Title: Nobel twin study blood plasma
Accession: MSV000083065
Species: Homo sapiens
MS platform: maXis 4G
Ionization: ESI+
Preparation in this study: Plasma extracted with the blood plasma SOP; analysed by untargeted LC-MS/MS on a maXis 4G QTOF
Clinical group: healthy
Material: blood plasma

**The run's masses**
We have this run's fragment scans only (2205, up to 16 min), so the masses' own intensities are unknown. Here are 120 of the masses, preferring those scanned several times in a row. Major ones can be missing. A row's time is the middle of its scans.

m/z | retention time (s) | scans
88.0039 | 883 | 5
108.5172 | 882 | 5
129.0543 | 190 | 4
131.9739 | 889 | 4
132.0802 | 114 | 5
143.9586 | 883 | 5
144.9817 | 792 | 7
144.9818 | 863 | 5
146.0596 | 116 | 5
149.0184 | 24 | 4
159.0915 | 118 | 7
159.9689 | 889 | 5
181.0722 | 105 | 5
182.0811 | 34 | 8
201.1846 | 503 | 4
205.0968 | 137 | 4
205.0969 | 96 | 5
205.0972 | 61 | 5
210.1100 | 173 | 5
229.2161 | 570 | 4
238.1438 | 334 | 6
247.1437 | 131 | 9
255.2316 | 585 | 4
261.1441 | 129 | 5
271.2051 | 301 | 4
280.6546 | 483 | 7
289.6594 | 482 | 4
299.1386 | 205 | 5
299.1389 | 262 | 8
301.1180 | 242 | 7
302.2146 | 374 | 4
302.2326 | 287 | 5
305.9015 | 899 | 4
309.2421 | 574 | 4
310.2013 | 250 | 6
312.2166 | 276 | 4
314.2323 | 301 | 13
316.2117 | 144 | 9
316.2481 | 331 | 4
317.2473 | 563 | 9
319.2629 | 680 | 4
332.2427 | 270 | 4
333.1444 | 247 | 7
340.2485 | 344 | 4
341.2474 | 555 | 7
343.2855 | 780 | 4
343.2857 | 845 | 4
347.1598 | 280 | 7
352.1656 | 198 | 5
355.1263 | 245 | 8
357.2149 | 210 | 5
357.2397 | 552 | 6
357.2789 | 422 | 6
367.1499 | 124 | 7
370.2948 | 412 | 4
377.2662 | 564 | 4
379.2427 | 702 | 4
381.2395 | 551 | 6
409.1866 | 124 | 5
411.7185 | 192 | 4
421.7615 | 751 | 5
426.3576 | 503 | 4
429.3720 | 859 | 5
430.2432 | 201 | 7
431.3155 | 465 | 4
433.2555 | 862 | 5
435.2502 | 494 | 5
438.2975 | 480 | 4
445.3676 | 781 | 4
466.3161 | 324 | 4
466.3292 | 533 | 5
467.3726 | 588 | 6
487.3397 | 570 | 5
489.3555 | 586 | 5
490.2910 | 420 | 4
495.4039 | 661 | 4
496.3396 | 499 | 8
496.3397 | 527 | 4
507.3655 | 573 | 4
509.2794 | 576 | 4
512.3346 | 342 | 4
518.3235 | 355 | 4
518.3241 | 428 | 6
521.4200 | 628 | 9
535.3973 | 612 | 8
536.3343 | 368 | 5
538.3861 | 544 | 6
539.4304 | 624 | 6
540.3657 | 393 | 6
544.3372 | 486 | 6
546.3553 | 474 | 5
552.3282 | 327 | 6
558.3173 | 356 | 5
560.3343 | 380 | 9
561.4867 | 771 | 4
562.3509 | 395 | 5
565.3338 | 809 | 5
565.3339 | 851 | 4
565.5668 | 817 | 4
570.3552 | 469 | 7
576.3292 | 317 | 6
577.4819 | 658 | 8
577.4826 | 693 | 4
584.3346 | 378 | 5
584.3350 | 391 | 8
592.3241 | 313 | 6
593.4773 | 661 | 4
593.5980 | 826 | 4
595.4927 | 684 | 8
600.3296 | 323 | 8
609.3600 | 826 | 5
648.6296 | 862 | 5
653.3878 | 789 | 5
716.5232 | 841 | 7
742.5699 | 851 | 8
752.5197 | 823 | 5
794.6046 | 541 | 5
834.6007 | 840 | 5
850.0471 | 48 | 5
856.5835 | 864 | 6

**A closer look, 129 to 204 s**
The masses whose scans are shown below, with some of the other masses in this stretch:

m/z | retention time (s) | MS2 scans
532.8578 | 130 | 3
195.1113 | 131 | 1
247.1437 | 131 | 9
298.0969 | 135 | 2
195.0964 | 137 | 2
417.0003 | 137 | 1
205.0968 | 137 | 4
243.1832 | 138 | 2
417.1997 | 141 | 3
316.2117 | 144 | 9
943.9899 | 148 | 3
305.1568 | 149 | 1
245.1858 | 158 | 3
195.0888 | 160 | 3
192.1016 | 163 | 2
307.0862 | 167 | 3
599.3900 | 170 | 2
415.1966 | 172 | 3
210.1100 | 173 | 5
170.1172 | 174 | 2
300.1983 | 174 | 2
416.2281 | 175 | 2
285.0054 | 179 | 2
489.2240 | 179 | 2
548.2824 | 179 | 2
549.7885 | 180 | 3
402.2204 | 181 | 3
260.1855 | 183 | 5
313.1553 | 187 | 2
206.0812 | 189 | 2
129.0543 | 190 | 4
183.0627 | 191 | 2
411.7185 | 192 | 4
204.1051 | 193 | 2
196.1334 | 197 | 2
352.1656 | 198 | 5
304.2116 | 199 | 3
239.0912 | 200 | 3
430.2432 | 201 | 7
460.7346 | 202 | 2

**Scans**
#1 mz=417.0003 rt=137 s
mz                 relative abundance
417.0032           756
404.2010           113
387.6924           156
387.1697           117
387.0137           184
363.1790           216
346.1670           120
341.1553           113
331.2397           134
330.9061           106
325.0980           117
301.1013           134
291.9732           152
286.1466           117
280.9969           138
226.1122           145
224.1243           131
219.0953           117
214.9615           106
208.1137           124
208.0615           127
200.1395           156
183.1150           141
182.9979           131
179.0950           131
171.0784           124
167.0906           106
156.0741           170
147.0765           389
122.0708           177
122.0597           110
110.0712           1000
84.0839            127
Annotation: Small ions: 122.0708 C6H8N3+, 122.0597 C7H8NO+.

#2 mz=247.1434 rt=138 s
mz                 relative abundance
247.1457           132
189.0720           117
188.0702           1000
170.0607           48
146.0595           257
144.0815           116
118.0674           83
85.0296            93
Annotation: The ion is C14H19N2O2+. A better scan would help confirm this.
Fragment ions:
247.1457 = C14H19N2O2+ precursor
188.0702 = C11H10NO2+
146.0595 = C9H8NO+

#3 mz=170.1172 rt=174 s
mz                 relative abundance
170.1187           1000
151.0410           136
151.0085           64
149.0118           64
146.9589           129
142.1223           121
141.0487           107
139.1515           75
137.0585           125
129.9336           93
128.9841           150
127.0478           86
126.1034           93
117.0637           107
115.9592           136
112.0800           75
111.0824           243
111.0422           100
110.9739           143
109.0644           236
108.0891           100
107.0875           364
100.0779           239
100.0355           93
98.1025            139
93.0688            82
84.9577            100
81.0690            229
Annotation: Losses from the precursor: CO to 142.1223. Small ions: 142.1223 C8H16NO+, 109.0644 C7H9O+, 81.0690 C6H9+.

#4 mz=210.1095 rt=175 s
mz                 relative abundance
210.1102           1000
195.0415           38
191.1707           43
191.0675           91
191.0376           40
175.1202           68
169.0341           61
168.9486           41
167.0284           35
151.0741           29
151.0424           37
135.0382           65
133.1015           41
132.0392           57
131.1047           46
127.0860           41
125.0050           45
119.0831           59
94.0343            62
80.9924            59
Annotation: The ion is C9H17NNaO3+. This ion alone may not settle the call.

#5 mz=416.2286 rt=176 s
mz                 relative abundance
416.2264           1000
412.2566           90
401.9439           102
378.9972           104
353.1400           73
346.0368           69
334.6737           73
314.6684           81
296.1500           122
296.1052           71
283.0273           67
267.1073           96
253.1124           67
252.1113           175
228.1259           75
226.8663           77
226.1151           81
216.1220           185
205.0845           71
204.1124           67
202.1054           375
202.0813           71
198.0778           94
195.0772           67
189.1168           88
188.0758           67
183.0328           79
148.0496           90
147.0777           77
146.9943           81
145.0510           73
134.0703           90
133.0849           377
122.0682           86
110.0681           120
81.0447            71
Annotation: Small ions: 134.0703 C7H8N3+, 81.0447 C4H5N2+.

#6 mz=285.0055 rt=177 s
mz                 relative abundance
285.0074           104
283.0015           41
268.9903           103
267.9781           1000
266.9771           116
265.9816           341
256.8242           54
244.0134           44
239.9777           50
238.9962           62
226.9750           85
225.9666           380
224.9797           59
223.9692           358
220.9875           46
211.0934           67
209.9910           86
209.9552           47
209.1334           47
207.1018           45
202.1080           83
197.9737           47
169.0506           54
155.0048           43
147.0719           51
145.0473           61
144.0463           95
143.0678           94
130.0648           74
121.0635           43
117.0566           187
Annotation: Losses from the precursor: NH3 to 267.9781.

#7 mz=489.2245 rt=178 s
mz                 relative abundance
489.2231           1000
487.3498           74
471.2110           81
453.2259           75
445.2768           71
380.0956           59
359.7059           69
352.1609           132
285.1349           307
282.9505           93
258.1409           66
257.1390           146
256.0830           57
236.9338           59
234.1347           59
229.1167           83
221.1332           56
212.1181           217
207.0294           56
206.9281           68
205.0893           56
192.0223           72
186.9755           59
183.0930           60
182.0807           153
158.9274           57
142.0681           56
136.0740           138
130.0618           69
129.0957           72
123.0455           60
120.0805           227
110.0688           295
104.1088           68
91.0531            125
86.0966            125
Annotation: Tentative composition C26H29N6O4+.
Fragment ions:
489.2231 = C26H29N6O4+ precursor
471.2110 = C26H27N6O3+
257.1390 = C14H17N4O+
256.0830 = C12H10N5O2+
234.1347 = C11H16N5O+
229.1167 = C10H17N2O4+
212.1181 = C13H14N3+
182.0807 = C9H12NO3+
136.0740 = C6H8N4+•
120.0805 = C8H10N+
91.0531 = C7H7+
86.0966 = C5H12N+
Chance of each structure for C26H28N6O4 [M+H]+:
NC(Cc1cnc[nH]1)C(=O)NC(Cc1ccccc1)C(=O)NC(Cc1c[nH]c2ccccc12)C(=O)O: 0.22
NC(Cc1ccccc1)C(=O)NC(Cc1cnc[nH]1)C(=O)NC(Cc1c[nH]c2ccccc12)C(=O)O: 0.16
none of these: 0.62

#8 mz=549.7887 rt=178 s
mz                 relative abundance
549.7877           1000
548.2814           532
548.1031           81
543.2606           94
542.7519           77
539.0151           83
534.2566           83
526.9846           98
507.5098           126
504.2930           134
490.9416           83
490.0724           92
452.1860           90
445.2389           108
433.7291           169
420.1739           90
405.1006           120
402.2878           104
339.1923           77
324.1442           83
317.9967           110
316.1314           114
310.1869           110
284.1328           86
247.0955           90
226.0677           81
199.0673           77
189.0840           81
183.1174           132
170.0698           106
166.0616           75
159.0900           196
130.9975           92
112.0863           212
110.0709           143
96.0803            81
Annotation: Small ions: 112.0863 C5H10N3+, 110.0709 C5H8N3+, 96.0803 C6H10N+.

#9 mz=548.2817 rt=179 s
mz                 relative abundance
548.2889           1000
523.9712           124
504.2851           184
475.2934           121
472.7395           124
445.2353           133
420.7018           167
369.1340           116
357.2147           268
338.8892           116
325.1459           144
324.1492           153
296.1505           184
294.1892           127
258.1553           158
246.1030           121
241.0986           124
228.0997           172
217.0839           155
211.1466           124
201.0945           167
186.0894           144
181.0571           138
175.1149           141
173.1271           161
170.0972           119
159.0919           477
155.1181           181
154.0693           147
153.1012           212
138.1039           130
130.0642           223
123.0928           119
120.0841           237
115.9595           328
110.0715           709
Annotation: Small ions: 155.1181 C8H15N2O+, 130.0642 C9H8N+.

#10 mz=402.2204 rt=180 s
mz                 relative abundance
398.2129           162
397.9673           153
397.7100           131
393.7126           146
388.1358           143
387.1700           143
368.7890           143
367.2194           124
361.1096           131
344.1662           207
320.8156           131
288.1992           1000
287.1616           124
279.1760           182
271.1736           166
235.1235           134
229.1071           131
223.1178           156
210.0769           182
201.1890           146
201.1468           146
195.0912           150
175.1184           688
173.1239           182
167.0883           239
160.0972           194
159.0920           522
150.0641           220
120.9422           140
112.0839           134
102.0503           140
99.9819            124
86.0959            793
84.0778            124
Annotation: Tentative composition C22H32N3O2S+.

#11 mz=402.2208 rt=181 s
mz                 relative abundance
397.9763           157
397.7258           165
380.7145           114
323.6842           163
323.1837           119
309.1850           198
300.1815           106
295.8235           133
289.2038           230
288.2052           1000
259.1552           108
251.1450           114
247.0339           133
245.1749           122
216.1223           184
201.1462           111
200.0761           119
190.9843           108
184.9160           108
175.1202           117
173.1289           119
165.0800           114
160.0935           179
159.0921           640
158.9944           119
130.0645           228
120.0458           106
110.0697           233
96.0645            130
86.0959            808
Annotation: Small ions: 130.0645 C9H8N+, 86.0959 C5H12N+.

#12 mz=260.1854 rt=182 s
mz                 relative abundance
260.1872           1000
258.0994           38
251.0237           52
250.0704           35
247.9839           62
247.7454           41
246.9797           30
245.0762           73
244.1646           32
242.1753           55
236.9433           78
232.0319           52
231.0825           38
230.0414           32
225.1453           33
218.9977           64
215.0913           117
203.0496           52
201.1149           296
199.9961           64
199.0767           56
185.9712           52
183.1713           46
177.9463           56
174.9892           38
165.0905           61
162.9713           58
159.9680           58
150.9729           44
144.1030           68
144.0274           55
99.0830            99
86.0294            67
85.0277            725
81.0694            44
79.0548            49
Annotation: Small ions: 85.0277 C4H5O2+, 81.0694 C6H9+.

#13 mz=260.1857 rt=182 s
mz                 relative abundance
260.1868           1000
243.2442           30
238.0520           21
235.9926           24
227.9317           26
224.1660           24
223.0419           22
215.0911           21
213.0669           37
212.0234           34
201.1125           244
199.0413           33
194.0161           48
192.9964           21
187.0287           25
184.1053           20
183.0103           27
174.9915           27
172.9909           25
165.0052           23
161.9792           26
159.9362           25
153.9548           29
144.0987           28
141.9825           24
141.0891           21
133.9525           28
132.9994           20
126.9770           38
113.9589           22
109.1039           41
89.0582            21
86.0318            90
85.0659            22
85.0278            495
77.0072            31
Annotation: Losses from the precursor: C3H9N to 201.1125. Small ions: 85.0278 C4H5O2+.

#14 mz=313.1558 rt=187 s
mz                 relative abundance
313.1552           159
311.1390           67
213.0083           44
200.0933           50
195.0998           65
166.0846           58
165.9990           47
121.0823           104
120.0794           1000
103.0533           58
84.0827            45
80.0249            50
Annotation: Likely formula C18H20N2O3 ([M+H]+, ion C18H21N2O3+). A better scan would help confirm this.
Fragment ions:
313.1552 = C18H21N2O3+ precursor
120.0794 = C8H10N+
103.0533 = C8H7+
Chance of each structure for C18H20N2O3 [M+H]+:
Phe-Phe, NC(Cc1ccccc1)C(=O)NC(Cc1ccccc1)C(=O)O: 0.29
3-phenyl-2-(2-phenylethylcarbamoylamino)propanoic acid, O=C(NCCc1ccccc1)NC(Cc1ccccc1)C(=O)O: 0.06
none of these: 0.65

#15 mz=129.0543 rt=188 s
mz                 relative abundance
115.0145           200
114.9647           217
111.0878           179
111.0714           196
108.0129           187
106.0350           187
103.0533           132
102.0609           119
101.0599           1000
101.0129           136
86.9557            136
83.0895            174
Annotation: Tentative composition C6H9O3+. Much of the strong signal is not assigned to this ion.

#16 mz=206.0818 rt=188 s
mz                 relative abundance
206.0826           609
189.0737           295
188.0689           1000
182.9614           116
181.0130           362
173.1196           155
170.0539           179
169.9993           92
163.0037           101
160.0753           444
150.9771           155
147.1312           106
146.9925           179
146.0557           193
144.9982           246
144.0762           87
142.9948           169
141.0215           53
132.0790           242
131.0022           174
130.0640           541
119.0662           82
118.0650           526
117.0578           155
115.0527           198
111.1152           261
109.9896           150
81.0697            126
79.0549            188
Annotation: Losses from the precursor: CH2O2 to 160.0753. Small ions: 144.0762 C5H10N3O2+, 130.0640 C9H8N+, 118.0650 C8H8N+, 81.0697 C6H9+.

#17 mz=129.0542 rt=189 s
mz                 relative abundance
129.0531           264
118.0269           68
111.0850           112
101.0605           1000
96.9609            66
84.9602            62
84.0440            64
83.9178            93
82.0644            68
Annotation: Likely formula C6H8O3 ([M+H]+, ion C6H9O3+).

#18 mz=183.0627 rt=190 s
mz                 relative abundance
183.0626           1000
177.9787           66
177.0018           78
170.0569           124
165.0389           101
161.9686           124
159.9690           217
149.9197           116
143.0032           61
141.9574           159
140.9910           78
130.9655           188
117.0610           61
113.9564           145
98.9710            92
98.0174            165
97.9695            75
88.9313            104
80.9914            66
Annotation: Likely inorganic or metal-containing ion. A better scan would help confirm this.

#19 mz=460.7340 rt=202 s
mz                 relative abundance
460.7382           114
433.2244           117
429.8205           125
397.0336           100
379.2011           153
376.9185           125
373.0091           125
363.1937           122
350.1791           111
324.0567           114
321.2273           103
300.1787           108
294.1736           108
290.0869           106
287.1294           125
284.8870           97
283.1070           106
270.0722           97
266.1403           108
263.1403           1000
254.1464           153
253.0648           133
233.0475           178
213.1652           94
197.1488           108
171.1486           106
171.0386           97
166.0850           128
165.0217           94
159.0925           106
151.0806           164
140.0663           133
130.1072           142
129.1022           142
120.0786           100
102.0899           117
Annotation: Small ions: 171.1486 C9H19N2O+, 129.1022 C6H13N2O+.

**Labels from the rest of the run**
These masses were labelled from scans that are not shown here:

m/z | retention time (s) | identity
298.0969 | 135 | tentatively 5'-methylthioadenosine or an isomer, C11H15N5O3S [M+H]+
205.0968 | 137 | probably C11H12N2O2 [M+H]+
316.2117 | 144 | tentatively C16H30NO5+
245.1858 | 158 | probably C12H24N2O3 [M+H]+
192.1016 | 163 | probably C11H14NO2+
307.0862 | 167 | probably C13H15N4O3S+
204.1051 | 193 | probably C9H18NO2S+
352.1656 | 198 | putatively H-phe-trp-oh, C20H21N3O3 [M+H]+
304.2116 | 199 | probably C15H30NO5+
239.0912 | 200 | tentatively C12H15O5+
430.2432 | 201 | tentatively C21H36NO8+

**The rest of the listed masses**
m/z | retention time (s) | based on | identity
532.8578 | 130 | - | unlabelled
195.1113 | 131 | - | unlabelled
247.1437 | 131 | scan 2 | probably C14H19N2O2+
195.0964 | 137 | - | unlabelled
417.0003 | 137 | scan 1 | unlabelled
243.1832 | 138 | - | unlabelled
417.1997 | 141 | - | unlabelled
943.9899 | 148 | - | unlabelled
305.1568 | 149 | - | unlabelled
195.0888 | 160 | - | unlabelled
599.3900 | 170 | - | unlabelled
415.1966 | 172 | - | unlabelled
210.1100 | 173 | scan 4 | probably C9H17NNaO3+
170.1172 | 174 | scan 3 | unlabelled
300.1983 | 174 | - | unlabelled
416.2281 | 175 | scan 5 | unlabelled
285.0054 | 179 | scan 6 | unlabelled
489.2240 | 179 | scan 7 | tentatively C26H29N6O4+
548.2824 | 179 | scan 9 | unlabelled
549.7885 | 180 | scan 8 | unlabelled
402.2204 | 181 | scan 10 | tentatively C22H32N3O2S+
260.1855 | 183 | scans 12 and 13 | unlabelled
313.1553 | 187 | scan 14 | probably C18H20N2O3 [M+H]+
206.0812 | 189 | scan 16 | unlabelled
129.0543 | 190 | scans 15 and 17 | probably C6H8O3 [M+H]+
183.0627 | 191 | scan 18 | probably an inorganic or metal-containing ion
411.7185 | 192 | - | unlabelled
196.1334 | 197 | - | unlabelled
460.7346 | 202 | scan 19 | unlabelled